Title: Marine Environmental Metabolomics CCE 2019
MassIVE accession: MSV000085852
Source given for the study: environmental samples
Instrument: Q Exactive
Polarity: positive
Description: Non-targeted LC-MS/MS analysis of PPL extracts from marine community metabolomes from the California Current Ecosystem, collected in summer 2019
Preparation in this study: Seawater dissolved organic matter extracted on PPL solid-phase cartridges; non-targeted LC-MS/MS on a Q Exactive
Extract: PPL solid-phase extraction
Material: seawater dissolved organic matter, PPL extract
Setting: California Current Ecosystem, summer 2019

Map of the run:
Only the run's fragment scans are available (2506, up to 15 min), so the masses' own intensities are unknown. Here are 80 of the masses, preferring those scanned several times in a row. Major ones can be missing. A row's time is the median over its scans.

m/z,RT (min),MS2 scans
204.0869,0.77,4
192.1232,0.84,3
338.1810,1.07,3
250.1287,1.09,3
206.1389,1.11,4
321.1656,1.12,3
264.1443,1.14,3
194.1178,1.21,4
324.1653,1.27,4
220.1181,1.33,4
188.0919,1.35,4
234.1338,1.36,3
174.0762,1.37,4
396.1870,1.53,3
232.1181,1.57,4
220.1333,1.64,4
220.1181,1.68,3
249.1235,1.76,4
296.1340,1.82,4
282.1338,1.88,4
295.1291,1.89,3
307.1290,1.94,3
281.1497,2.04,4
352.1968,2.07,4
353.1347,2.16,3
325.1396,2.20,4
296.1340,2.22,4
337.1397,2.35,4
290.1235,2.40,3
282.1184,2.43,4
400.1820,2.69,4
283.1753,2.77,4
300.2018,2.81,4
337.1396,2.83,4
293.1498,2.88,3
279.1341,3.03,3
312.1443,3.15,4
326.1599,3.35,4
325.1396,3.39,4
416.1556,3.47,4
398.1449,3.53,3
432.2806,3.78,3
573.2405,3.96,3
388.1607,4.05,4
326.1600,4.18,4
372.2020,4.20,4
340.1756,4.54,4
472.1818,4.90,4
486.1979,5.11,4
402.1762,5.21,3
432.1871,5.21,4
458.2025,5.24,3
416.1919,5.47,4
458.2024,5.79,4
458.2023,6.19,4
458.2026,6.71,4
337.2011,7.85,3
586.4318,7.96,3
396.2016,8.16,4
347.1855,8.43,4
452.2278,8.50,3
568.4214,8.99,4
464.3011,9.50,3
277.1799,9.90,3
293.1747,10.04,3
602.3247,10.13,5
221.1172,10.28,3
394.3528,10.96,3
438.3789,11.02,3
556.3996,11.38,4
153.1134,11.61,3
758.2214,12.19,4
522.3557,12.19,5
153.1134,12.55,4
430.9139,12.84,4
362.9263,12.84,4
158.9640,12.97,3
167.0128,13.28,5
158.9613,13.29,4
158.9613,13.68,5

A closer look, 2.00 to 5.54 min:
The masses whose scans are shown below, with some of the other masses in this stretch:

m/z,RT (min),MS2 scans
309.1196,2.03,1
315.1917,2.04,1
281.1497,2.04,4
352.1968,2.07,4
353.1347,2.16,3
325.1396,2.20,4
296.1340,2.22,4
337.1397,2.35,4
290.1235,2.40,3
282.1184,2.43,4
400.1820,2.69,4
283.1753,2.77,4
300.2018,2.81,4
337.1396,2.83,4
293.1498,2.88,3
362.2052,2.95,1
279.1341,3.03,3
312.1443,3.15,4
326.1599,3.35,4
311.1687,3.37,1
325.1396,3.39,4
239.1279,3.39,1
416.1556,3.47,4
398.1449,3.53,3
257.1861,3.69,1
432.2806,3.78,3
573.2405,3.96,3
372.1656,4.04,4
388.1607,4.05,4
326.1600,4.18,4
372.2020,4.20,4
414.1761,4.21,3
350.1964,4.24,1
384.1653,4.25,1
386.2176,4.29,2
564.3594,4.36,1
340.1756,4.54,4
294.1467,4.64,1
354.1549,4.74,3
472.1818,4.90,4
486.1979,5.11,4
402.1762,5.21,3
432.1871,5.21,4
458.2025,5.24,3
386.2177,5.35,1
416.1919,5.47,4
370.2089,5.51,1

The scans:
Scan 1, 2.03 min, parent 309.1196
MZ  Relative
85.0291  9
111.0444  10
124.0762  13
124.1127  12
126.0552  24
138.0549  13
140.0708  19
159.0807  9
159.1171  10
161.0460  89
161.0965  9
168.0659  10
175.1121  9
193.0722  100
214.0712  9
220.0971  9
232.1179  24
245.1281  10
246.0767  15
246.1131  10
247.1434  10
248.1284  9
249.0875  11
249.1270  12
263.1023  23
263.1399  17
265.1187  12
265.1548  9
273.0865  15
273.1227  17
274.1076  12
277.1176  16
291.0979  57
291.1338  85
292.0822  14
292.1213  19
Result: Small ions: 168.0659 C8H10NO3+, 161.0460 C7H5N4O+, 159.1171 C12H15+, 159.0807 C11H11O+, 140.0708 C7H10NO2+, 126.0552 C6H8NO2+, 124.1127 C8H14N+, 124.0762 C7H10NO+, 111.0444 C6H7O2+, 85.0291 C4H5O2+.

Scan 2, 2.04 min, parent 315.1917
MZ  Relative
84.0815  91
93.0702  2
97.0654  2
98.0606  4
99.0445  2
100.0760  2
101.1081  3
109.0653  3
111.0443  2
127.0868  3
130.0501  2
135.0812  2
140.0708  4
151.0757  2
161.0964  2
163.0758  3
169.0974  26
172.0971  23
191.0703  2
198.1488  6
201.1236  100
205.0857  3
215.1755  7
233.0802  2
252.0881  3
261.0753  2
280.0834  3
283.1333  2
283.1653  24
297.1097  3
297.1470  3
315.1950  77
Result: Neutral losses: CH4O to 283.1653. Tentative formulas, best first: C15H27N2O5+ 0.55. The first would be C15H26N2O5 as [M+H]+. Under C15H27N2O5+: assigned product ions: 283.1653 C14H23N2O4+, 215.1755 C11H23N2O2+, 201.1236 C9H17N2O3+, 198.1488 C11H20NO2+, 172.0971 C8H14NO3+, 169.0974 C8H13N2O2+, 98.0606 C5H8NO+, 84.0815 C5H10N+.

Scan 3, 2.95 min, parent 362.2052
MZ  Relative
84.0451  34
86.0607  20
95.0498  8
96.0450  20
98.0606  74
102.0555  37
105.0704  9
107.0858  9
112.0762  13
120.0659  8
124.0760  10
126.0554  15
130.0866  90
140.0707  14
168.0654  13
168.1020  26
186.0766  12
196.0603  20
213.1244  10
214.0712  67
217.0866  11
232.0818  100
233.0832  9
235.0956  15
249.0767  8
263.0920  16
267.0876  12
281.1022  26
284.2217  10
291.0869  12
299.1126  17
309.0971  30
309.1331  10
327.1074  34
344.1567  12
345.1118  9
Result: Small ions: 140.0707 C7H10NO2+, 130.0866 C6H12NO2+, 126.0554 C6H8NO2+, 124.0760 C7H10NO+, 120.0659 C4H10NO3+, 112.0762 C6H10NO+, 107.0858 C8H11+, 105.0704 C8H9+, 102.0555 C4H8NO2+, 98.0606 C5H8NO+, 96.0450 C5H6NO+, 95.0498 C6H7O+, 86.0607 C4H8NO+, 84.0451 C4H6NO+. Often a marker: 84.0451 (glutamate or glutamine fragment); isomers are possible.

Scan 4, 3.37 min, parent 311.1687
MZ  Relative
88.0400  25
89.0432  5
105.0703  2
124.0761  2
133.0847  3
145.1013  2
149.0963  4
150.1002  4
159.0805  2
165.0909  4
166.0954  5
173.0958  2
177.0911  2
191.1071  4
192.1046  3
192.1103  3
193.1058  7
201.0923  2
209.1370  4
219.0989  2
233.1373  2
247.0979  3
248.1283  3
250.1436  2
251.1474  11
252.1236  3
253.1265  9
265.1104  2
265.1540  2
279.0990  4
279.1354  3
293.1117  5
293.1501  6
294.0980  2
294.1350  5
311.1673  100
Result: Tentative composition C16H24NO5+. The selected precursor is its M+1 isotope peak.

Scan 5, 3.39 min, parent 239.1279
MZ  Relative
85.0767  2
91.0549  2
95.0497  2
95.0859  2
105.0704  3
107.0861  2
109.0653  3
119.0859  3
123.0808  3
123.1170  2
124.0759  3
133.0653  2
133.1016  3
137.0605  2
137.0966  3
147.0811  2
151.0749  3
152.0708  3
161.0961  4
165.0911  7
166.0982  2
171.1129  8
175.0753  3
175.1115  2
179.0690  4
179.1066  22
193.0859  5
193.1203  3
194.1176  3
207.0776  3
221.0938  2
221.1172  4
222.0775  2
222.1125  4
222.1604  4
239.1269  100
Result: Neutral losses: H2O to 221.1172, C2H6O to 193.0859, C2H4O2 to 179.1066, CH2O2 + H2O to 175.1115. Small ions: 171.1129 C8H15N2O2+, 166.0982 C8H12N3O+, 161.0961 C11H13O+, 137.0966 C9H13O+, 137.0605 C8H9O2+, 123.1170 C9H15+, 123.0808 C8H11O+, 119.0859 C9H11+, 109.0653 C7H9O+, 107.0861 C8H11+, 105.0704 C8H9+, 95.0859 C7H11+, 95.0497 C6H7O+, 91.0549 C7H7+, 85.0767 C4H9N2+.

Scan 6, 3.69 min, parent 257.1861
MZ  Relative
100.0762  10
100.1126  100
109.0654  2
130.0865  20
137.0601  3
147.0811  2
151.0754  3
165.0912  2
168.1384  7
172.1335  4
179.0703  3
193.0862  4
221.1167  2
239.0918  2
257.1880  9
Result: C13H25N2O3+; most likely C13H24N2O3 as [M+H]+. No structure assigned. Class: Carboxylic acids and derivatives.
Candidates for C13H24N2O3 [M+H]+, with the chance of each:
- CCC(C)C(NC)C(=O)N1CCCC1C(=O)OC (in silico), p=0.12
- other, p=0.88
Assigned peaks:
- 257.1880 precursor
- 168.1384 C10H18NO+ loss of C3H7NO2
- 130.0865 C6H12NO2+
- 100.1126 C6H14N+
- 100.0762 C5H10NO+

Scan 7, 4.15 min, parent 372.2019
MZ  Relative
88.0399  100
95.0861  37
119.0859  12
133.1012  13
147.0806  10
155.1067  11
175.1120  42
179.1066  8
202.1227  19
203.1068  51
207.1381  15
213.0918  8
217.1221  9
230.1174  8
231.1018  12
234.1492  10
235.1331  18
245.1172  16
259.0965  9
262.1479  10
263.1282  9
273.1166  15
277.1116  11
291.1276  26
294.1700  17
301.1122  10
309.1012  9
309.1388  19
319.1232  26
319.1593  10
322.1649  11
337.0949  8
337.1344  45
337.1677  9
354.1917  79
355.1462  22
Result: C18H30NO7+; most likely C18H29NO7 as [M+H]+. No structure assigned.
Assigned peaks:
- 354.1917 C18H28NO6+ loss of H2O
- 294.1700 C16H24NO4+ loss of C2H6O3
- 263.1282 C15H19O4+
- 259.0965 C15H15O4+
- 245.1172 C15H17O3+
- 235.1331 C14H19O3+
- 234.1492 C14H20NO2+
- 207.1381 C13H19O2+
- 203.1068 C13H15O2+
- 202.1227 C13H16NO+
- 179.1066 C11H15O2+
- 175.1120 C12H15O+
- 155.1067 C9H15O2+
- 147.0806 C10H11O+
- 119.0859 C9H11+
- 95.0861 C7H11+
- 88.0399 C3H6NO2+

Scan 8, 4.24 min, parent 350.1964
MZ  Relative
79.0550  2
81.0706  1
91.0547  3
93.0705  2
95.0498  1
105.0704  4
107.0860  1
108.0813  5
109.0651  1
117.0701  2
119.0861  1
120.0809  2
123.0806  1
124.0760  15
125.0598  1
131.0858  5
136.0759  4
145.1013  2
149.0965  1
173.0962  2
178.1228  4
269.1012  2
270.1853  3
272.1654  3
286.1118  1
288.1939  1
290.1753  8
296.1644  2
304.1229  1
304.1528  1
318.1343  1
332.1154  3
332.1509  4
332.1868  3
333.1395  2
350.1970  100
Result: Composition C19H28NO5+; not identified further.
Assigned peaks:
- 350.1970 precursor
- 332.1868 C19H26NO4+ loss of H2O
- 290.1753 C17H24NO3+ loss of C2H4O2
- 272.1654 C17H22NO2+ loss of C2H6O3
- 270.1853 C18H24NO+ loss of CH4O4
- 178.1228 C11H16NO+
- 173.0962 C12H13O+
- 149.0965 C10H13O+
- 136.0759 C8H10NO+
- 131.0858 C10H11+
- 125.0598 C7H9O2+
- 124.0760 C7H10NO+
- 123.0806 C8H11O+
- 120.0809 C8H10N+
- 119.0861 C9H11+
- 117.0701 C9H9+
- 109.0651 C7H9O+
- 108.0813 C7H10N+
- 107.0860 C8H11+
- 105.0704 C8H9+
- 95.0498 C6H7O+
- 93.0705 C7H9+
- 91.0547 C7H7+
- 81.0706 C6H9+
- 79.0550 C6H7+

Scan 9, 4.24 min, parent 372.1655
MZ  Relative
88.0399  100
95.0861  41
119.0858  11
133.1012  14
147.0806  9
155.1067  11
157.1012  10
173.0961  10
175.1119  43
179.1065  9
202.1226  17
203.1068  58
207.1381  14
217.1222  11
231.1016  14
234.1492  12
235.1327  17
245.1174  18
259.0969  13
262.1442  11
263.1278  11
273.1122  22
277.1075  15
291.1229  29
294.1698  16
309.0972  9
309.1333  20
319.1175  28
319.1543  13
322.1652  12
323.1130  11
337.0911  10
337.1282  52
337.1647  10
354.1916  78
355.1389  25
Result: Composition C17H26NO8+; not identified further.
Assigned peaks:
- 323.1130 C16H19O7+
- 309.0972 C15H17O7+
- 291.1229 C16H19O5+
- 277.1075 C15H17O5+
- 273.1122 C16H17O4+
- 263.1278 C15H19O4+
- 262.1442 C15H20NO3+
- 259.0969 C15H15O4+
- 245.1174 C15H17O3+
- 235.1327 C14H19O3+
- 234.1492 C14H20NO2+
- 231.1016 C14H15O3+
- 217.1222 C14H17O2+
- 207.1381 C13H19O2+
- 203.1068 C13H15O2+
- 202.1226 C13H16NO+
- 179.1065 C11H15O2+
- 175.1119 C12H15O+
- 173.0961 C12H13O+
- 157.1012 C12H13+
- 155.1067 C9H15O2+
- 147.0806 C10H11O+
- 119.0858 C9H11+
- 95.0861 C7H11+

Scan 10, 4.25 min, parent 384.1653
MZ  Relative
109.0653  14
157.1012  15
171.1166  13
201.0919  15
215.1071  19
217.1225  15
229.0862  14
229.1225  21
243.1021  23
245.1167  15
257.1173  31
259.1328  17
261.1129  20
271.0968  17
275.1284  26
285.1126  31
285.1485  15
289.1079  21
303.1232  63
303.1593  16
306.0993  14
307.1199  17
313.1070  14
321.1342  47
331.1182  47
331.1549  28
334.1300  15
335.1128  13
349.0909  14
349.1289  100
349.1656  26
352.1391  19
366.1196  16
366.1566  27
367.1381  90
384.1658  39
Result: Composition C18H26NO8+; not identified further.
Assigned peaks:
- 384.1658 precursor
- 366.1566 C18H24NO7+ loss of H2O
- 349.1289 C18H21O7+ loss of H2O + NH3
- 335.1128 C17H19O7+
- 334.1300 C17H20NO6+
- 331.1182 C18H19O6+ loss of 2 H2O + NH3
- 321.1342 C17H21O6+ loss of CH5NO2
- 303.1232 C17H19O5+
- 289.1079 C16H17O5+
- 285.1126 C17H17O4+
- 275.1284 C16H19O4+
- 271.0968 C16H15O4+
- 261.1129 C15H17O4+
- 259.1328 C16H19O3+
- 257.1173 C16H17O3+
- 243.1021 C15H15O3+
- 229.1225 C15H17O2+
- 217.1225 C14H17O2+
- 215.1071 C14H15O2+
- 201.0919 C13H13O2+
- 171.1166 C13H15+
- 157.1012 C12H13+
- 109.0653 C7H9O+

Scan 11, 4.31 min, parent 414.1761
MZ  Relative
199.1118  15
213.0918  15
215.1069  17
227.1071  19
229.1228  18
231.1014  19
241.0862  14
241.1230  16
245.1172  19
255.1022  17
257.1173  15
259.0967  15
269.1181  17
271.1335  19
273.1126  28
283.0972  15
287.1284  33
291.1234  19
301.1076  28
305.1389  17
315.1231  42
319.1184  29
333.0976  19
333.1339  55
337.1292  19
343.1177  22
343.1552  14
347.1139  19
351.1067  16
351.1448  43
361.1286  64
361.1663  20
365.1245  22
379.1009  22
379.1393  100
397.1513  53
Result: C19H28NO9+; most likely C19H24O9 as [M+NH4]+. No structure assigned.
Assigned peaks:
- 397.1513 C19H25O9+ loss of NH3
- 379.1393 C19H23O8+ loss of H2O + NH3
- 365.1245 C18H21O8+
- 361.1286 C19H21O7+ loss of 2 H2O + NH3
- 351.1448 C18H23O7+ loss of CH5NO2
- 347.1139 C18H19O7+
- 337.1292 C17H21O7+ loss of C2H7NO2
- 333.1339 C18H21O6+
- 333.0976 C17H17O7+
- 319.1184 C17H19O6+
- 315.1231 C18H19O5+
- 305.1389 C17H21O5+
- 301.1076 C17H17O5+
- 291.1234 C16H19O5+
- 287.1284 C17H19O4+
- 283.0972 C17H15O4+
- 273.1126 C16H17O4+
- 271.1335 C17H19O3+
- 269.1181 C17H17O3+
- 257.1173 C16H17O3+
- 255.1022 C16H15O3+
- 245.1172 C15H17O3+
- 241.1230 C16H17O2+
- 231.1014 C14H15O3+
- 229.1228 C15H17O2+
- 227.1071 C15H15O2+
- 215.1069 C14H15O2+
- 213.0918 C14H13O2+
- 199.1118 C14H15O+

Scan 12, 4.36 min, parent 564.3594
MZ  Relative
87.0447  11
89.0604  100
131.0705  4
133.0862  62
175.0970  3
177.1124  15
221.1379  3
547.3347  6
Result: [M+NH4]+, C24H50O13, OCCOCCOCCOCCOCCOCCOCCOCCOCCOCCOCCOCCO, dodecaethylene glycol [level 2].
Assigned peaks:
- 547.3347 C24H51O13+ loss of NH3
- 177.1124 C8H17O4+
- 175.0970 C8H15O4+
- 131.0705 C6H11O3+
- 89.0604 C4H9O2+
- 87.0447 C4H7O2+

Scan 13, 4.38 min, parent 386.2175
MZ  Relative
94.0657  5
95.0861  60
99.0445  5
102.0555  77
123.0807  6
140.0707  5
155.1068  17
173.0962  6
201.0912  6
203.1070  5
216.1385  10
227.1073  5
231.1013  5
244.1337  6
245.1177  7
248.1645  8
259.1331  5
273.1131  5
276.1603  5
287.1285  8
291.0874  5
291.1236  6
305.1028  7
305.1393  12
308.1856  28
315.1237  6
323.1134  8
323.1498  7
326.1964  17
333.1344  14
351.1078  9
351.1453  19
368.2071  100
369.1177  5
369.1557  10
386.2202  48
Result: C19H32NO7+; most likely C19H31NO7 as [M+H]+. No structure assigned.
Assigned peaks:
- 386.2202 precursor
- 368.2071 C19H30NO6+ loss of H2O
- 326.1964 C17H28NO5+ loss of C2H4O2
- 323.1498 C17H23O6+
- 305.1393 C17H21O5+
- 291.1236 C16H19O5+
- 287.1285 C17H19O4+
- 276.1603 C16H22NO3+
- 273.1131 C16H17O4+
- 259.1331 C16H19O3+
- 248.1645 C15H22NO2+
- 203.1070 C13H15O2+
- 201.0912 C13H13O2+
- 173.0962 C12H13O+
- 155.1068 C9H15O2+
- 140.0707 C7H10NO2+
- 123.0807 C8H11O+
- 102.0555 C4H8NO2+
- 99.0445 C5H7O2+
- 95.0861 C7H11+
- 94.0657 C6H8N+

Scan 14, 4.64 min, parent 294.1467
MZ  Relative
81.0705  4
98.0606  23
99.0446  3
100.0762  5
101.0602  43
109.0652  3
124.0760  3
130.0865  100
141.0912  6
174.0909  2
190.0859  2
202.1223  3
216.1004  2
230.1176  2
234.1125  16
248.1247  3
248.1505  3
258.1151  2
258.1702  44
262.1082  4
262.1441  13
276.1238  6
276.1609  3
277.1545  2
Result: Tentative composition C14H25KNO3+. This ion alone may not settle the call.
Assigned peaks:
- 141.0912 C8H13O2+
- 130.0865 C6H12NO2+
- 101.0602 C5H9O2+
- 100.0762 C5H10NO+
- 98.0606 C5H8NO+

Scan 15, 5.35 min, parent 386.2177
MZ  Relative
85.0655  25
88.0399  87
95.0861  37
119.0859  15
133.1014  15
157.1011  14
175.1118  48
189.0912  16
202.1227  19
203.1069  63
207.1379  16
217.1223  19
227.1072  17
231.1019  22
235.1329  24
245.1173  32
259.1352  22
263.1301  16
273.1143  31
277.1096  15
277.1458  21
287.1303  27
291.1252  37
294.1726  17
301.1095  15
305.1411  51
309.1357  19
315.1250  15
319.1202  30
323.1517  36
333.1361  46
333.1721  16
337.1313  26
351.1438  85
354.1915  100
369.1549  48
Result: Neutral losses: CH4O to 354.1915. Small ions: 119.0859 C9H11+, 95.0861 C7H11+, 88.0399 C3H6NO2+, 85.0655 C5H9O+.

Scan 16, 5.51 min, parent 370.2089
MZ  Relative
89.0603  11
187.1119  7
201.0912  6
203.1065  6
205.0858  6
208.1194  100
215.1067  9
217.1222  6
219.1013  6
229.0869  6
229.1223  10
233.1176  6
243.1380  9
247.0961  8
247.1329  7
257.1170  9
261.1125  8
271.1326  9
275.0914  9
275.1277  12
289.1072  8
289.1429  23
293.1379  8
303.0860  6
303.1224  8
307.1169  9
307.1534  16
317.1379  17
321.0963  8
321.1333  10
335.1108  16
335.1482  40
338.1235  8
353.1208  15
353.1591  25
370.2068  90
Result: Small ions: 89.0603 C4H9O2+.

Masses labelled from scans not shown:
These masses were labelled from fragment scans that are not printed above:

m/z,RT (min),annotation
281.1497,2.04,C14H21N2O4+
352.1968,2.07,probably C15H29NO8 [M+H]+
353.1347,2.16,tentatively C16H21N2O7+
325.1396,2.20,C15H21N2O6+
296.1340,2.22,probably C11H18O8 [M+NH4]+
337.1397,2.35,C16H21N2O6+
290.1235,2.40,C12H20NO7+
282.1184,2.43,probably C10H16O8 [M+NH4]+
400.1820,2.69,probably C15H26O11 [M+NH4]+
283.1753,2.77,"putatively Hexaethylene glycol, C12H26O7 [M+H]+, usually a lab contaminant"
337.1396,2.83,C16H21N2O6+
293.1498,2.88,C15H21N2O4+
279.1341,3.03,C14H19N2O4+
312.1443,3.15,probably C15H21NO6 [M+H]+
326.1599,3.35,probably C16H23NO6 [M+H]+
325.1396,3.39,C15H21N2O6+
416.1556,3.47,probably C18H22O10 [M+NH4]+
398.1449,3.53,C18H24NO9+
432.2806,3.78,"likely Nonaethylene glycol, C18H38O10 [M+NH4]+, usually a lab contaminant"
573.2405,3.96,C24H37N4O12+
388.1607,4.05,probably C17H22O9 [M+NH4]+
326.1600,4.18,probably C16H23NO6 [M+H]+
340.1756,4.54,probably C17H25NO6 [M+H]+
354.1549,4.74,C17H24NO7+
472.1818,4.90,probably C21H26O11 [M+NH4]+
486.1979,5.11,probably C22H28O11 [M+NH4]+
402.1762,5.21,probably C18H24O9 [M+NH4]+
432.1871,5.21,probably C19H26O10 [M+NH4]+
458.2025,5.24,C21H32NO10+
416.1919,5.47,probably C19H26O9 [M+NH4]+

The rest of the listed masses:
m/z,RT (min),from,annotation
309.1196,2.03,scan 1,unassigned
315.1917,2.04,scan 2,unassigned
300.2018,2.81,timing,"probably [M+NH4]+ of the molecule that gives 283.1753 (putatively Hexaethylene glycol), usually a lab contaminant"
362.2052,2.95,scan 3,unassigned
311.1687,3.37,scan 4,perhaps an isotope peak of C16H24NO5+
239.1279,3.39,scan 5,unassigned
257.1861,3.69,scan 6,probably C13H24N2O3 [M+H]+
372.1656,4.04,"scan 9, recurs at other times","C17H26NO8+ (perhaps background, or a peak's tail)"
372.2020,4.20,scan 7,probably C18H29NO7 [M+H]+
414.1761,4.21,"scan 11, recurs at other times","probably C19H24O9 [M+NH4]+ (perhaps background, or a peak's tail)"
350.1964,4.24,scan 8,C19H28NO5+
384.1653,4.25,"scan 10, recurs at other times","C18H26NO8+ (perhaps background, or a peak's tail)"
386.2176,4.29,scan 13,probably C19H31NO7 [M+H]+
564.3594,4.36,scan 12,"putatively dodecaethylene glycol, C24H50O13 [M+NH4]+, usually a lab contaminant"
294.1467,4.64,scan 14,tentatively C14H25KNO3+
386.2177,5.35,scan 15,unassigned
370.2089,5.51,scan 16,unassigned

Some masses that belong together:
- At 2.77 min, 2 masses probably come from one molecule, putatively Hexaethylene glycol (C12H26O7), usually a lab contaminant: 283.1753 [M+H]+ and 300.2018 [M+NH4]+.